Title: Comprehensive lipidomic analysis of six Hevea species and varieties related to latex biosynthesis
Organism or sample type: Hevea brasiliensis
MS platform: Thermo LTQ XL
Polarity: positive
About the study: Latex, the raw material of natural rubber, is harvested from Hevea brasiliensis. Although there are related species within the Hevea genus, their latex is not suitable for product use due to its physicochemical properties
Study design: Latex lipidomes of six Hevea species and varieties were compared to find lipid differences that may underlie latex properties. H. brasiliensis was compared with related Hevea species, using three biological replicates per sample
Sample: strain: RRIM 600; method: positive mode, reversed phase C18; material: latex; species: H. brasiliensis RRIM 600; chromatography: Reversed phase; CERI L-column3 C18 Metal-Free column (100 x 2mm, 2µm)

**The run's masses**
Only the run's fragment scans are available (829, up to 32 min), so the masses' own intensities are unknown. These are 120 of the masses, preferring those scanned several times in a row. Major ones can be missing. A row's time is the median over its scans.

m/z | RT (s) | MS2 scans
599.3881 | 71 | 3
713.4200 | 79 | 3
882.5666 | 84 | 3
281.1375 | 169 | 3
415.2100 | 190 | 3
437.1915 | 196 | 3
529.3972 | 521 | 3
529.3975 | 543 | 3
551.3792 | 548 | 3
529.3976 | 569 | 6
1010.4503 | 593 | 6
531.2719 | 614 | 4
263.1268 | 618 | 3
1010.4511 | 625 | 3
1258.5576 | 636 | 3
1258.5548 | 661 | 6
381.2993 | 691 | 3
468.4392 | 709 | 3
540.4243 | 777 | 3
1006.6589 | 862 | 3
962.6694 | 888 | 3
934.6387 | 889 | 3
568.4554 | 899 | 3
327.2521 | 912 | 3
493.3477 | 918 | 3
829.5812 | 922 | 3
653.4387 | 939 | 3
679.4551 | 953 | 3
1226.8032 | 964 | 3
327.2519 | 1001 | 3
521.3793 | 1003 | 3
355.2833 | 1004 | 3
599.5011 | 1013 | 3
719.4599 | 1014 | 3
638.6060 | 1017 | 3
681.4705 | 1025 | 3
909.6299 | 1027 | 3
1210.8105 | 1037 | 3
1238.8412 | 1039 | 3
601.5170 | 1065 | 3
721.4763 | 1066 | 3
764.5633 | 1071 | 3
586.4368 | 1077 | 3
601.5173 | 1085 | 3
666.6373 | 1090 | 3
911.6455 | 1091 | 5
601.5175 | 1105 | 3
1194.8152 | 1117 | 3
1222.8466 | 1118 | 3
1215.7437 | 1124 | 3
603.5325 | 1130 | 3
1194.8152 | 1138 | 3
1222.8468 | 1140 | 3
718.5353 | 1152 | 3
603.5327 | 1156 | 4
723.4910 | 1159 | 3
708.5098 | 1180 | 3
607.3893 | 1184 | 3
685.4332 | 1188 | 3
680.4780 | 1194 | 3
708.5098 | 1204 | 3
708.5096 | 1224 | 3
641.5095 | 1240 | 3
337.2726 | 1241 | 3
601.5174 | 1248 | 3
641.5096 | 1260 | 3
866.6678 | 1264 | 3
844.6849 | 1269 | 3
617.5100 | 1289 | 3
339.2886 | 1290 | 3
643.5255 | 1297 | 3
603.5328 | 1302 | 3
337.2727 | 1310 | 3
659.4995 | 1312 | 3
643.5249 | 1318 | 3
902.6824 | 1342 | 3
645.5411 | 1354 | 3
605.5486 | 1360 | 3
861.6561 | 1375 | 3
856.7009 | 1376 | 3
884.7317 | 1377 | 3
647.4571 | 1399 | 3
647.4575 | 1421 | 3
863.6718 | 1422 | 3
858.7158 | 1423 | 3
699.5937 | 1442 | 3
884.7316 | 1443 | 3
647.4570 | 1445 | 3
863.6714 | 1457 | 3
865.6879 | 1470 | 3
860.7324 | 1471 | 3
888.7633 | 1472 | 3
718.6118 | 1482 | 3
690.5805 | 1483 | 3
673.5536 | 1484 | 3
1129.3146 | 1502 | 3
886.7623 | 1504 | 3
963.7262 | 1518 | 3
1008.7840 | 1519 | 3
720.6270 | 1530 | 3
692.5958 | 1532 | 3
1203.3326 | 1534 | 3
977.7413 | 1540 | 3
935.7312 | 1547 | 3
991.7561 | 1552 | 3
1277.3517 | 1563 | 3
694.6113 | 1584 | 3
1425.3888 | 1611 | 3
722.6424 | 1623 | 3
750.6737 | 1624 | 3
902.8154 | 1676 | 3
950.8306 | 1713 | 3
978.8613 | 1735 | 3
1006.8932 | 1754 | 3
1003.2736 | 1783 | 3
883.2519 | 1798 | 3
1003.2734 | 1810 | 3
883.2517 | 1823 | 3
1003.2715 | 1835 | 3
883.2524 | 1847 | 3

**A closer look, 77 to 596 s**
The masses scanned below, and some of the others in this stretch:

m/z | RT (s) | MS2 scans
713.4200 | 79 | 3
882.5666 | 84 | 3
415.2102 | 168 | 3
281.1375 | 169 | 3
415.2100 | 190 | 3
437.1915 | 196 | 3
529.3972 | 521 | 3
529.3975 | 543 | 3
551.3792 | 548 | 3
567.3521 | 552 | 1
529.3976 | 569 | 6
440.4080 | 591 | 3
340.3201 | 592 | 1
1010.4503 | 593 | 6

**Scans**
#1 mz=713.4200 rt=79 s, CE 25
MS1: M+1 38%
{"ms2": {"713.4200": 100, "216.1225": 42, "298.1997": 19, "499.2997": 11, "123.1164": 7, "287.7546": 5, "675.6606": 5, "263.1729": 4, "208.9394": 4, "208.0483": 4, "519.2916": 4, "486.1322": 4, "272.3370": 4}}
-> No formula scored well. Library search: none.

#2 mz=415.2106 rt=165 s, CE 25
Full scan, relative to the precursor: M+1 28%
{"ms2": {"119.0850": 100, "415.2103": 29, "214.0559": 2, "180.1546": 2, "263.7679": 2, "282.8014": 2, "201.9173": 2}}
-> Tentatively Schizandrin, COc1cc2c(c(OC)c1OC)-c1c(cc(OC)c(OC)c1OC)CC(C)(O)C(C)C2 (C24H32O7, [M+H-H2O]+). Confidence 0.52.
Chance of each structure:
  Schizandrin, COc1cc2c(c(OC)c1OC)-c1c(cc(OC)c(OC)c1OC)CC(C)(O)C(C)C2 as [M+H-H2O]+ 0.52
  Dimethyldibenzylidene sorbitol, Cc1ccc(C2OC3COC(c4ccc(C)c(C)c4)OC3C(C(O)CO)O2)cc1C as [M+H]+ 0.03
  none of these 0.45
Peak assignments:
  119.0850 C9H11+
  415.2103 C24H31O6+ precursor

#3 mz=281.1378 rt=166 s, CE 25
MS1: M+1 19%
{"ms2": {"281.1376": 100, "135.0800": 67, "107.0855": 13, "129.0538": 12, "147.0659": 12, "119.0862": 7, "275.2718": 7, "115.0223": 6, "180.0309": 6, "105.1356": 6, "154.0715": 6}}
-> The ion is C15H21O5+. A better scan would help confirm this. Confidence 0.97.
Peak assignments:
  107.0855 C8H11+
  129.0538 C6H9O3+
  135.0800 C9H11O+
  281.1376 C15H21O5+ precursor

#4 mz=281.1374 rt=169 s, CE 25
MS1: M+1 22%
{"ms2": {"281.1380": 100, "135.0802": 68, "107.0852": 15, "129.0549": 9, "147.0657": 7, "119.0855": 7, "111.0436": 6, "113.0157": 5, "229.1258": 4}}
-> The ion is C15H21O5+. Confidence 0.99.
Chance of each structure for C15H22O6 [M+H-H2O]+:
  Cc1ccc(C2OC(CO)C(O)C(C(O)CO)O2)cc1C 0.10
  Cc1ccc(C2OCC(O)C(C(O)C(O)CO)O2)cc1C 0.05
  none of these 0.85
Peak assignments:
  107.0852 C8H11+
  111.0436 C6H7O2+
  119.0855 C9H11+
  129.0549 C6H9O3+
  135.0802 C9H11O+
  281.1380 C15H21O5+ precursor

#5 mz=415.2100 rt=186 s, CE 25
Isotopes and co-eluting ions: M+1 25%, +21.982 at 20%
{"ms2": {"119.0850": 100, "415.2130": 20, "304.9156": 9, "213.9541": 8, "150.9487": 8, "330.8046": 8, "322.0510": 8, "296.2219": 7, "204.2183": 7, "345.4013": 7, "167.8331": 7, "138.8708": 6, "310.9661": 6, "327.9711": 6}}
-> Tentative composition C24H31O6+. A better scan would help confirm this. Confidence 0.79.
Chance of each structure:
  Schizandrin, COc1cc2c(c(OC)c1OC)-c1c(cc(OC)c(OC)c1OC)CC(C)(O)C(C)C2 as [M+H-H2O]+ 0.34
  Dimethyldibenzylidene sorbitol, Cc1ccc(C2OC3COC(c4ccc(C)c(C)c4)OC3C(C(O)CO)O2)cc1C as [M+H]+ 0.03
  none of these 0.63
Peak assignments:
  119.0850 C9H11+
  415.2130 C24H31O6+ precursor

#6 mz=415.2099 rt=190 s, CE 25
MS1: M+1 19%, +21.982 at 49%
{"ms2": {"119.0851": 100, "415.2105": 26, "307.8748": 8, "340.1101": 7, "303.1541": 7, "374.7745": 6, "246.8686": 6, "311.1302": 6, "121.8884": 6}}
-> Tentative composition C24H31O6+. A better scan would help confirm this. Confidence 0.75.
Chance of each structure:
  Schizandrin, COc1cc2c(c(OC)c1OC)-c1c(cc(OC)c(OC)c1OC)CC(C)(O)C(C)C2 as [M+H-H2O]+ 0.25
  Dimethyldibenzylidene sorbitol, Cc1ccc(C2OC3COC(c4ccc(C)c(C)c4)OC3C(C(O)CO)O2)cc1C as [M+H]+ 0.04
  none of these 0.71
Peak assignments:
  119.0851 C9H11+
  415.2105 C24H31O6+ precursor

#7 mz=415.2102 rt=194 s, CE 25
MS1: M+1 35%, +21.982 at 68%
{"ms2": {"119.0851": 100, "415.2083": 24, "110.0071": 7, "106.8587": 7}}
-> Tentative composition C24H31O6+. Confidence 0.54.
Peak assignments:
  119.0851 C9H11+
  415.2083 C24H31O6+ precursor

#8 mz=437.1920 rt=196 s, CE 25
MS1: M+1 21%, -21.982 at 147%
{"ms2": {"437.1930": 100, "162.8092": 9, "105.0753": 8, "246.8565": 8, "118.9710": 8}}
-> Tentative composition C24H30NaO6+. This ion alone may not settle the call.

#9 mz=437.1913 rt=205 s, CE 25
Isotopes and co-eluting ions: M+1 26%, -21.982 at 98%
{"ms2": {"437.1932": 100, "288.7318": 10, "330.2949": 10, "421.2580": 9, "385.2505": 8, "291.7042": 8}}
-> Tentative composition C24H30NaO6+. This ion alone may not settle the call.

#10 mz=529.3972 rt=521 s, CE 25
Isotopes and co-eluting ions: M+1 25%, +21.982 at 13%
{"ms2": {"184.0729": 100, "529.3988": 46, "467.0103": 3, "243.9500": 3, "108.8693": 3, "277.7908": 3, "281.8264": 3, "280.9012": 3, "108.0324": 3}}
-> Tentative formulas, best first: C25H58N2O7P+, score 0.13. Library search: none.

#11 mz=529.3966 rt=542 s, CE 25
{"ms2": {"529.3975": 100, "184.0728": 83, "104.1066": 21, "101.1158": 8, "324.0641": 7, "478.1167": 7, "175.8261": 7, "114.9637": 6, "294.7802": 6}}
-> Tentative formulas, best first: C25H58N2O7P+, score 0.10. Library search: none.

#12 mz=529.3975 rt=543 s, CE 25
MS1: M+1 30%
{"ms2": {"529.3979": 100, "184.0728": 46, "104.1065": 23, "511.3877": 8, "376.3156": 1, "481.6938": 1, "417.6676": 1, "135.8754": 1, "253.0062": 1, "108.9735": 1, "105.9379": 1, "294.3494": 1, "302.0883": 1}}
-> Tentative formulas, best first: C25H58N2O7P+, score 0.12. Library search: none.

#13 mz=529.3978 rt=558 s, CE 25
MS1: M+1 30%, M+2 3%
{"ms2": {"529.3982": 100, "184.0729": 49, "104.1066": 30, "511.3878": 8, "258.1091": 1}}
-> Tentative formulas, best first: C25H58N2O7P+, score 0.10. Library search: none.

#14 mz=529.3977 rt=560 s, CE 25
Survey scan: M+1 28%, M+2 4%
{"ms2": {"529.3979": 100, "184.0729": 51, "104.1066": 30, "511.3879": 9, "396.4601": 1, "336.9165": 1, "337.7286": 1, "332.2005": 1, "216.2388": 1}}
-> Tentative formulas, best first: C25H58N2O7P+, score 0.09. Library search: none.

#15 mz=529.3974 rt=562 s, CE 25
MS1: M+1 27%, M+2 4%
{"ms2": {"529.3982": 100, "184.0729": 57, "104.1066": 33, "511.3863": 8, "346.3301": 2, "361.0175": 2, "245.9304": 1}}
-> Mass differences fit H2O to 511.3863. Tentative formulas, best first: C25H58N2O7P+, score 0.20. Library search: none.

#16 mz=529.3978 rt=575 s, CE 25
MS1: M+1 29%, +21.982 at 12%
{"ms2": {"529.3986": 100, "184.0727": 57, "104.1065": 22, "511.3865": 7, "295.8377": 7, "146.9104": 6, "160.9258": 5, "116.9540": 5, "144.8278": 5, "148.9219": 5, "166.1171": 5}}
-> Mass differences fit H2O to 511.3865. Tentative formulas, best first: C25H58N2O7P+, score 0.12. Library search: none.

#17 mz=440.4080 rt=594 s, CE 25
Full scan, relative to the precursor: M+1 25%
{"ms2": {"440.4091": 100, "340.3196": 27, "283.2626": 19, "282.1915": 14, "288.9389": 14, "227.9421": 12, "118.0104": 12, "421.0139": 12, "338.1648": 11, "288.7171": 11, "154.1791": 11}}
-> Tentative composition C27H54NO3+. A better scan would help confirm this.

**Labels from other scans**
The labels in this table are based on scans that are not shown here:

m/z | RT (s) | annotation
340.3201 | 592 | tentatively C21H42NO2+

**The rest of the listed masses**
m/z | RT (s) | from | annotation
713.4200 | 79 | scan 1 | unknown
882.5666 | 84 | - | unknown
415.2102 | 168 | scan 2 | tentatively Schizandrin, C24H32O7 [M+H-H2O]+
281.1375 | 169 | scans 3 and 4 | probably C15H21O5+
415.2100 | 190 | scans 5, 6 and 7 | tentatively C24H31O6+
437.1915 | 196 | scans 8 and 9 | tentatively C24H30NaO6+
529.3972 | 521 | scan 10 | unknown
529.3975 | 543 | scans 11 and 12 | unknown
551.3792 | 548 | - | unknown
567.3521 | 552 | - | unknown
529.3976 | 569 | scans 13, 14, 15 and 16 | unknown
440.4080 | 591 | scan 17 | tentatively C27H54NO3+
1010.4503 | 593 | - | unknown